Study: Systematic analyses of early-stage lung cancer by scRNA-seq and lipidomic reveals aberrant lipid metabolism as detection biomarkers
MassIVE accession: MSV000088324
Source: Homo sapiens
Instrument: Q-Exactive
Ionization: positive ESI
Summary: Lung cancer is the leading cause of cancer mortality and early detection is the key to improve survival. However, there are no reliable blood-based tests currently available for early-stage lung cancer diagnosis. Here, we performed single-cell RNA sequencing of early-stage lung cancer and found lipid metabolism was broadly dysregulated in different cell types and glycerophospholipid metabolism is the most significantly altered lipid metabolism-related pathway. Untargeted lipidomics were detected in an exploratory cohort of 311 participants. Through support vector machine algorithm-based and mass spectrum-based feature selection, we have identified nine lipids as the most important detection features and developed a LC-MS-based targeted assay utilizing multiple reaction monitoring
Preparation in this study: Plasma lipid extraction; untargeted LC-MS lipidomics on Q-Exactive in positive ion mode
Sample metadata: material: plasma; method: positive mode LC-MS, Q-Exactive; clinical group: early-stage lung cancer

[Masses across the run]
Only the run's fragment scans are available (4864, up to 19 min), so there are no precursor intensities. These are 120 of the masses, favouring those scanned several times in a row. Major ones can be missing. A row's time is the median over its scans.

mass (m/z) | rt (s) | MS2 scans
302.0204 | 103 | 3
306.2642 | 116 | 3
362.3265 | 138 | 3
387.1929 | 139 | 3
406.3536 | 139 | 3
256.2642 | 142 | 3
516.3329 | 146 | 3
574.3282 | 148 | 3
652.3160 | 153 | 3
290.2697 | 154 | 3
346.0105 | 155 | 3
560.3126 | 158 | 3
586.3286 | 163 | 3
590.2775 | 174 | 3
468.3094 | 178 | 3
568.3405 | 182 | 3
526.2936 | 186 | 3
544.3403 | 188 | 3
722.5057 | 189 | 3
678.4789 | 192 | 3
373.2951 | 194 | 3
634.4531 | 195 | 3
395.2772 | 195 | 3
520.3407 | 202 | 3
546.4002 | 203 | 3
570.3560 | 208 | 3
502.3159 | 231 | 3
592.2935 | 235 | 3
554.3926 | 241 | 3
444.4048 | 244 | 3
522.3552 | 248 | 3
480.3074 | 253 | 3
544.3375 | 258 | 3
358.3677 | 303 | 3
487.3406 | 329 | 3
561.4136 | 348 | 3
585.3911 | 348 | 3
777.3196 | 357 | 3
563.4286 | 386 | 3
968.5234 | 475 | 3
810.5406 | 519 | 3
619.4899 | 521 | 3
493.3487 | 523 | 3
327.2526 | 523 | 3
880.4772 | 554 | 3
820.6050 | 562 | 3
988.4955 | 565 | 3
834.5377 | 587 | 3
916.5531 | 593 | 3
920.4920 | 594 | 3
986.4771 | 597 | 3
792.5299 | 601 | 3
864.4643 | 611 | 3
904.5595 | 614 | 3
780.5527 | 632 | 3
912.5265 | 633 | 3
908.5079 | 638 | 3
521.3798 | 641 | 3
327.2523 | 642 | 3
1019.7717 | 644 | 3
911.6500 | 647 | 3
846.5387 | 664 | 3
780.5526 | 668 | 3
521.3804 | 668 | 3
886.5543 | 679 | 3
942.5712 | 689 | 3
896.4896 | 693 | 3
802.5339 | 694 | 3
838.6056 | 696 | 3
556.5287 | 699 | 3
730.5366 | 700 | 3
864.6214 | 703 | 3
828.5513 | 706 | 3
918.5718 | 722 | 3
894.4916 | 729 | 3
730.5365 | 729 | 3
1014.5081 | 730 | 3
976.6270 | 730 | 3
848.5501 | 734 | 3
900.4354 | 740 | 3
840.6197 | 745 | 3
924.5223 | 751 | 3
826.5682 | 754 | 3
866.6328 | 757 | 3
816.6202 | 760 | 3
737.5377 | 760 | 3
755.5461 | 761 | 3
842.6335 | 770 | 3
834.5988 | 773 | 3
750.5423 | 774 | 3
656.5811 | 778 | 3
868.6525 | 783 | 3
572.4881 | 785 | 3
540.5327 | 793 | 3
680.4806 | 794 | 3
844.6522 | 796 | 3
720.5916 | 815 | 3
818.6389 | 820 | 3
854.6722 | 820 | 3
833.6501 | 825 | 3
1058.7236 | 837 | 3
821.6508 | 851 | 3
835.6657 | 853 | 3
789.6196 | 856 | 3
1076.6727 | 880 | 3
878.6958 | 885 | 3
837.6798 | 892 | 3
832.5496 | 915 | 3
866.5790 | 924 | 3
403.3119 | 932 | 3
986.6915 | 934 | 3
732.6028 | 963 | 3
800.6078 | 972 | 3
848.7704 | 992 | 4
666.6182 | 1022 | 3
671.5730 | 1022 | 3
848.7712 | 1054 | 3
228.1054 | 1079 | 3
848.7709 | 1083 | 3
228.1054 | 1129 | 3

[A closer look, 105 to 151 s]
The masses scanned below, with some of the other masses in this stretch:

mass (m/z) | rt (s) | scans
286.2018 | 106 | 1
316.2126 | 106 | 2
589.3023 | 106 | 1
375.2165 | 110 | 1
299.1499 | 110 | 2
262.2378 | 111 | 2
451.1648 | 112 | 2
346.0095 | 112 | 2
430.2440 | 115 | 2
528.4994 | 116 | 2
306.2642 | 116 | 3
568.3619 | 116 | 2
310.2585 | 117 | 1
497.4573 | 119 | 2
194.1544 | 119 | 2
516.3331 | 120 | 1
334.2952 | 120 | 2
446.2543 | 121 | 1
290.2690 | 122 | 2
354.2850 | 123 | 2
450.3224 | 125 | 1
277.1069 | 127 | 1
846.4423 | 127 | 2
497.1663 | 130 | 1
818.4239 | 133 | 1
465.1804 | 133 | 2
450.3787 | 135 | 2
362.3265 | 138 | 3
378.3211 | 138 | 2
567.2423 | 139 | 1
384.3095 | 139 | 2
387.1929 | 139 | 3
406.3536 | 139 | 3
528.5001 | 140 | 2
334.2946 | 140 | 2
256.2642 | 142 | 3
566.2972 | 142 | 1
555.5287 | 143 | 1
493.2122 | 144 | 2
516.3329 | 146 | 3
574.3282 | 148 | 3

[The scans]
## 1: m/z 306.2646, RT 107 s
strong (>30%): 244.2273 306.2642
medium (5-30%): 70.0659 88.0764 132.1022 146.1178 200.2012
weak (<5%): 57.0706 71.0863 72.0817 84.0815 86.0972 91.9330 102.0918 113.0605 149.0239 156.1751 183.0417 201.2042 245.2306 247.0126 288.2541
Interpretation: Tentatively 2-[2-[2-(2-hydroxyethoxy)ethyl-octylamino]ethoxy]ethanol, CCCCCCCCN(CCOCCO)CCOCCO (C16H35NO4, [M+H]+). Confidence 0.59.
Possible structures for C16H35NO4 [M+H]+ (probability): 0.59 2-[2-[2-(2-hydroxyethoxy)ethyl-octylamino]ethoxy]ethanol, CCCCCCCCN(CCOCCO)CCOCCO | 0.41 none of these
Annotated peaks: 57.0706 C4H9+ | 70.0659 C4H8N+ | 71.0863 C5H11+ | 86.0972 C5H12N+ | 88.0764 C4H10NO+ | 102.0918 C5H12NO+ | 132.1022 C6H14NO2+ | 146.1178 C7H16NO2+ | 156.1751 C10H22N+ | 200.2012 C12H26NO+ | 244.2273 C14H30NO2+ loss of C2H6O2 | 288.2541 C16H34NO3+ loss of H2O | 306.2642 precursor

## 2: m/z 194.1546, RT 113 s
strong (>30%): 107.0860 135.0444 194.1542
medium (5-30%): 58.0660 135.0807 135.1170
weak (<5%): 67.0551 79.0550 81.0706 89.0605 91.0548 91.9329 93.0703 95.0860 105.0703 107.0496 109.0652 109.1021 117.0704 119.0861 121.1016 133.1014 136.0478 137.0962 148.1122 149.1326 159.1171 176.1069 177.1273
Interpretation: The ion is C12H20NO+. Confidence 0.99.
Annotated peaks: 58.0660 C3H8N+ | 67.0551 C5H7+ | 91.0548 C7H7+ | 93.0703 C7H9+ | 95.0860 C7H11+ loss of C5H9NO | 105.0703 C8H9+ loss of C4H11NO | 107.0496 C7H7O+ loss of C5H13N | 107.0860 C8H11+ loss of C4H9NO | 109.0652 C7H9O+ loss of C5H11N | 119.0861 C9H11+ loss of C3H9NO | 121.1016 C9H13+ loss of C3H7NO | 133.1014 C10H13+ loss of C2H7NO | 135.0807 C9H11O+ loss of C3H9N | 135.1170 C10H15+ loss of C2H5NO | 137.0962 C9H13O+ loss of C3H7N | 148.1122 C10H14N+ loss of C2H6O | 149.1326 C11H17+ loss of CH3NO | 159.1171 C12H15+ loss of H2O + NH3 | 177.1273 C12H17O+ loss of NH3 | 194.1542 precursor

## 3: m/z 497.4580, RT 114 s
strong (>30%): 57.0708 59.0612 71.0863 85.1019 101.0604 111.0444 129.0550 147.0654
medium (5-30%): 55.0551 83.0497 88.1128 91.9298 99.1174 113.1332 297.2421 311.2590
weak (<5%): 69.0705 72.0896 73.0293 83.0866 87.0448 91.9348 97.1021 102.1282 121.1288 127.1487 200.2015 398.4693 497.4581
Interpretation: The ion is C31H61O4+. Confidence 0.99. Class: Fatty Acyls.
Annotated peaks: 55.0551 C4H7+ | 57.0708 C4H9+ | 71.0863 C5H11+ | 83.0497 C5H7O+ | 85.1019 C6H13+ | 99.1174 C7H15+ | 101.0604 C5H9O2+ | 111.0444 C6H7O2+ | 113.1332 C8H17+ | 129.0550 C6H9O3+ | 147.0654 C6H11O4+ | 297.2421 C18H33O3+ | 311.2590 C19H35O3+ | 497.4581 precursor

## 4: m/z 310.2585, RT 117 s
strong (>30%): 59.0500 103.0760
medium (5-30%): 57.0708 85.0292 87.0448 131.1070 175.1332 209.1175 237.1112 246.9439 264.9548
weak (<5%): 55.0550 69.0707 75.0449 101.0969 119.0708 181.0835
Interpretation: Ion C15H36NO5+, likely [M+NH4]+ of C15H32O5; structure open. Confidence 0.96. Class: Organooxygen compounds.
Possible structures for C15H32O5 [M+NH4]+ (probability): 0.19 CCCCOCCOCCOCOCCOCCCC (in silico) | 0.81 none of these
Annotated peaks: 57.0708 C4H9+ | 59.0500 C3H7O+ | 85.0292 C4H5O2+ | 87.0448 C4H7O2+ | 103.0760 C5H11O2+ | 131.1070 C7H15O2+

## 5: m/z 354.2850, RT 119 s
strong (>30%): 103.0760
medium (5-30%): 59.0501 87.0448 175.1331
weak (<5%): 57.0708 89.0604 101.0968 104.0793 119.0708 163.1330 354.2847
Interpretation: Ion C17H40NO6+, likely [M+NH4]+ of C17H36O6; structure open. Confidence 0.95. Class: Organooxygen compounds.
Possible structures for C17H36O6 [M+NH4]+ (probability): 0.42 CCCCOCCOCCOCOCCOCCOCCCC | 0.58 none of these
Annotated peaks: 59.0501 C3H7O+ | 87.0448 C4H7O2+ | 103.0760 C5H11O2+ | 175.1331 C9H19O3+ | 354.2847 precursor

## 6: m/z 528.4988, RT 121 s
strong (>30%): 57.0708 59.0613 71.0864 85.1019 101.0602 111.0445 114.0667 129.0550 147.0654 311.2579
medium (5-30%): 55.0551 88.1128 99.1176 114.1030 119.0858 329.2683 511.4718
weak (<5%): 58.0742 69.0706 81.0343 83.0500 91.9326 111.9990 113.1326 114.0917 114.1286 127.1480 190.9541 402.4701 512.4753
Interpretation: The ion is C32H66NO4+. Confidence 1.00. Class: Fatty Acyls.
Annotated peaks: 55.0551 C4H7+ | 57.0708 C4H9+ | 71.0864 C5H11+ | 85.1019 C6H13+ | 99.1176 C7H15+ | 101.0602 C5H9O2+ | 111.0445 C6H7O2+ | 119.0858 C9H11+ | 129.0550 C6H9O3+ | 147.0654 C6H11O4+ | 329.2683 C19H37O4+ | 511.4718 C32H63O4+ loss of NH3

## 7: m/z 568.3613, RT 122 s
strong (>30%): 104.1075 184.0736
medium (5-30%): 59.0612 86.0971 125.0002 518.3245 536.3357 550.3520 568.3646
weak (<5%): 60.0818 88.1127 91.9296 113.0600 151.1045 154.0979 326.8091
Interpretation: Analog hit: LPC 18:1 | [M]+ | delta +46.0055 | +CH2O2. That gives C27H55NO9P+. Treat the relationship as a lead only.
Annotated peaks: 60.0818 C3H10N+ | 86.0971 C5H12N+ | 104.1075 C5H14NO+ | 113.0600 C6H9O2+ | 125.0002 C2H6O4P+ | 184.0736 C5H15NO4P+ | 550.3520 C27H53NO8P+ loss of H2O | 568.3646 precursor

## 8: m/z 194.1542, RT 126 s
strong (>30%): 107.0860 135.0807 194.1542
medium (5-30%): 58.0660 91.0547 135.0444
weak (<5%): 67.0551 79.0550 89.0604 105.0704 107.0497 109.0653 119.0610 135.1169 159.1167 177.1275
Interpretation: The ion is C12H20NO+. Confidence 0.99.
Annotated peaks: 58.0660 C3H8N+ | 79.0550 C6H7+ | 91.0547 C7H7+ | 105.0704 C8H9+ loss of C4H11NO | 107.0860 C8H11+ loss of C4H9NO | 135.0807 C9H11O+ loss of C3H9N | 135.1169 C10H15+ loss of C2H5NO | 159.1167 C12H15+ loss of H2O + NH3 | 194.1542 precursor

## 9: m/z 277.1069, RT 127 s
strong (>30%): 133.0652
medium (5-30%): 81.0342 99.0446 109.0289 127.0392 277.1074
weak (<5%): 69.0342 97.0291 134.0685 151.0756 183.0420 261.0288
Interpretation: Level 3: related to the [M+H]+ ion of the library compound, CCc1ccc(C(=O)Oc2coc(CO)cc2=O)cc1, with +H2 (+2.0157 Da). Formula C15H16O5, [M+H]+. The scaffold is a hypothesis.
Annotated peaks: 69.0342 C4H5O+ | 97.0291 C5H5O2+ | 99.0446 C5H7O2+ | 127.0392 C6H7O3+ | 133.0652 C9H9O+ | 151.0756 C9H11O2+ | 277.1074 precursor

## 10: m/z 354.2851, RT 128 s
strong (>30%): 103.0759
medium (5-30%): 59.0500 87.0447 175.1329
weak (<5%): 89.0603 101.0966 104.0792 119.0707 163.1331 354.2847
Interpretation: Ion C17H40NO6+, likely [M+NH4]+ of C17H36O6; structure open. Confidence 0.95. Class: Organooxygen compounds.
Possible structures for C17H36O6 [M+NH4]+ (probability): 0.42 CCCCOCCOCCOCOCCOCCOCCCC | 0.58 none of these
Annotated peaks: 59.0500 C3H7O+ | 87.0447 C4H7O2+ | 103.0759 C5H11O2+ | 175.1329 C9H19O3+ | 354.2847 precursor

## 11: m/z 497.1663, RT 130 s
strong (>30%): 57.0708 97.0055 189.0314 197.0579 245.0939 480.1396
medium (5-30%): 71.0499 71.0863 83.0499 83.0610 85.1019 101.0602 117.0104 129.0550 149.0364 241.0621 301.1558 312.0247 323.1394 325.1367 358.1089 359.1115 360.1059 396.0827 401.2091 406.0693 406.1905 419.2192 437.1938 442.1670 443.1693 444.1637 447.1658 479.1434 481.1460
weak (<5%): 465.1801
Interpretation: Formula only (level 4): C20H31N2O9P, [M+Na]+.
Annotated peaks: 57.0708 C4H9+ | 71.0499 C4H7O+ | 71.0863 C5H11+ | 83.0499 C5H7O+ | 83.0610 C4H7N2+ | 85.1019 C6H13+ | 101.0602 C5H9O2+ | 312.0247 C10H12NNaO7P+ | 358.1089 C15H21NO7P+ | 396.0827 C15H20NNaO8P+ | 401.2091 C20H30N2NaO5+ loss of HO4P | 442.1670 C20H29NO8P+ loss of H2NNaO | 444.1637 C17H30N2NaO8P+• | 480.1396 C20H28NNaO9P+ loss of NH3

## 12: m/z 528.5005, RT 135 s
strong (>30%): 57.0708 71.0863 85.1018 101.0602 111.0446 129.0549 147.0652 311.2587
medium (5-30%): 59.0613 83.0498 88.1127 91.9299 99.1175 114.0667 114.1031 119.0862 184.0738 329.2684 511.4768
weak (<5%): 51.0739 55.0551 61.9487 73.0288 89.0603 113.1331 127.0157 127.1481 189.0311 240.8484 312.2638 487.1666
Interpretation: The ion is C32H66NO4+. Confidence 1.00.
Annotated peaks: 55.0551 C4H7+ | 57.0708 C4H9+ | 71.0863 C5H11+ | 83.0498 C5H7O+ | 85.1018 C6H13+ | 99.1175 C7H15+ | 101.0602 C5H9O2+ | 111.0446 C6H7O2+ | 113.1331 C8H17+ | 119.0862 C9H11+ | 129.0549 C6H9O3+ | 147.0652 C6H11O4+ | 329.2684 C19H37O4+ | 511.4768 C32H63O4+ loss of NH3

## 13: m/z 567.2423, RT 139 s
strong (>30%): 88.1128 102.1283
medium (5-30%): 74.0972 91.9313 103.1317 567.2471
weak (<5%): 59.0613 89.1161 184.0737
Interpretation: Small ions: 102.1283 C6H16N+, 88.1128 C5H14N+, 74.0972 C4H12N+. Tentative formulas, best first: C23H39N2O14+ 0.11. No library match.

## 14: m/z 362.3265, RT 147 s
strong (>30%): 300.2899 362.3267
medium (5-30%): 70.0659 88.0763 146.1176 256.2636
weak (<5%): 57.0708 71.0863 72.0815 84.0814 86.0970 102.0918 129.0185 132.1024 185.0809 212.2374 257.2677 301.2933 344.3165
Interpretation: [M+H]+ of C20H43NO4; a weak lead is CCCCCCCCCCCCN(CCOCCO)CCOCCO or something close to it. Confidence 0.56. Class: Organonitrogen compounds.
Annotated peaks: 57.0708 C4H9+ | 70.0659 C4H8N+ | 72.0815 C4H10N+ | 88.0763 C4H10NO+ | 102.0918 C5H12NO+ | 132.1024 C6H14NO2+ | 146.1176 C7H16NO2+ | 212.2374 C14H30N+ | 256.2636 C16H34NO+ | 300.2899 C18H38NO2+ loss of C2H6O2 | 344.3165 C20H42NO3+ loss of H2O | 362.3267 precursor

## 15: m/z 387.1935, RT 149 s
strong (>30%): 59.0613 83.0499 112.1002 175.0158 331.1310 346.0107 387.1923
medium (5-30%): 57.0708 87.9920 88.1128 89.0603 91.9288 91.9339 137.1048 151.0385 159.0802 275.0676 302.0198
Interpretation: Tentative composition C21H27N2O5+. This scan alone may not settle the call. Confidence 0.74.
Annotated peaks: 57.0708 C4H9+ | 59.0613 C2H7N2+ | 83.0499 C5H7O+ | 88.1128 C5H14N+ | 151.0385 C8H7O3+ | 159.0802 C11H11O+ | 275.0676 C13H11N2O5+ | 331.1310 C17H19N2O5+ loss of C4H8 | 387.1923 precursor

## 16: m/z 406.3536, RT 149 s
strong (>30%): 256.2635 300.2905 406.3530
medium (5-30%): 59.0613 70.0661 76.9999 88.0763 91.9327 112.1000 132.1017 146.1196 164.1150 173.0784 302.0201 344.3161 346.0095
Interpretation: The ion is C22H48NO5+. This scan alone may not settle the call.

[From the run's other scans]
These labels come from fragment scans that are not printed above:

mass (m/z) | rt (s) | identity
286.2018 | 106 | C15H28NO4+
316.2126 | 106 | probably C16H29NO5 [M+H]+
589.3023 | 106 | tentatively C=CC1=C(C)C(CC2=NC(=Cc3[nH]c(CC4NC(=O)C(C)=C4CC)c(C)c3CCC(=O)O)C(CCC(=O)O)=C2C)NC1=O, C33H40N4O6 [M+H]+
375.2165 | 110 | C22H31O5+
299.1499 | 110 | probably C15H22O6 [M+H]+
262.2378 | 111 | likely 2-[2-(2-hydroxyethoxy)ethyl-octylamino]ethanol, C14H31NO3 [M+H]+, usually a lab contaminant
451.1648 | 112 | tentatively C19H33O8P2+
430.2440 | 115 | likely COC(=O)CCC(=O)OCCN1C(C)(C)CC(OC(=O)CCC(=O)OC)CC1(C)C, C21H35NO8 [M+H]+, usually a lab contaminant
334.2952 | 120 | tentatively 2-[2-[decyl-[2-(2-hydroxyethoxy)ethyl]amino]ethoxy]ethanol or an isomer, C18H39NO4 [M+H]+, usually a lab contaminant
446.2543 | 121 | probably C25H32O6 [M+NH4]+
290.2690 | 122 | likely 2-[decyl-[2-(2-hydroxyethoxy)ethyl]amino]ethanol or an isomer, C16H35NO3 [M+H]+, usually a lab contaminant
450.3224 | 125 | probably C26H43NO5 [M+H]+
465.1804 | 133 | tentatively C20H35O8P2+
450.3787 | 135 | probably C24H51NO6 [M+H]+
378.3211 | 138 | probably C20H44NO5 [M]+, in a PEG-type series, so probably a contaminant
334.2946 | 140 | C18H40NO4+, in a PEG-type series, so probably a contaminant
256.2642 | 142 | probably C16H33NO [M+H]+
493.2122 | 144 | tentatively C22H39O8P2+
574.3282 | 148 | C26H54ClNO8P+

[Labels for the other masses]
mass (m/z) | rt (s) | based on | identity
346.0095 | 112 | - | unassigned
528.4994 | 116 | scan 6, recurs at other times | C32H66NO4+ (perhaps background, or a peak's tail)
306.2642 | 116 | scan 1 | tentatively 2-[2-[2-(2-hydroxyethoxy)ethyl-octylamino]ethoxy]ethanol, C16H35NO4 [M+H]+, usually a lab contaminant
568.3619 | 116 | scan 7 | C27H55NO9P+
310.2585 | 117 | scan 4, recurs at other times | probably C15H32O5 [M+NH4]+ (perhaps background, or a peak's tail)
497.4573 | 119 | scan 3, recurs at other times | C31H61O4+ (perhaps background, or a peak's tail)
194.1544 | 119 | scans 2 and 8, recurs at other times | C12H20NO+ (perhaps background, or a peak's tail)
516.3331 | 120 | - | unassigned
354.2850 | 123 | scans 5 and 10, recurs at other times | probably C17H36O6 [M+NH4]+ (perhaps background, or a peak's tail)
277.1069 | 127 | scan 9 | probably C15H16O5 [M+H]+
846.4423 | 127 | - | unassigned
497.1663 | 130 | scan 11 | probably C20H31N2O9P [M+Na]+
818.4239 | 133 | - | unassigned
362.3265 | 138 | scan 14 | tentatively CCCCCCCCCCCCN(CCOCCO)CCOCCO or an isomer, C20H43NO4 [M+H]+, usually a lab contaminant
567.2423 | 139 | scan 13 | unassigned
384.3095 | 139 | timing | probably [M+Na]+ of the molecule that gives 362.3265 (tentatively CCCCCCCCCCCCN(CCOCCO)CCOCCO or an isomer), usually a lab contaminant
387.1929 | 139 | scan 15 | tentatively C21H27N2O5+
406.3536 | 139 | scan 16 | probably C22H48NO5+
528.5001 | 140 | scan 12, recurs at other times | C32H66NO4+ (perhaps background, or a peak's tail)
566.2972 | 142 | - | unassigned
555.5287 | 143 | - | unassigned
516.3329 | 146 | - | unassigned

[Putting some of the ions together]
- At 138 s, 2 masses probably come from one molecule, tentatively CCCCCCCCCCCCN(CCOCCO)CCOCCO or an isomer (C20H43NO4), usually a lab contaminant: 362.3265 [M+H]+ and 384.3095 [M+Na]+.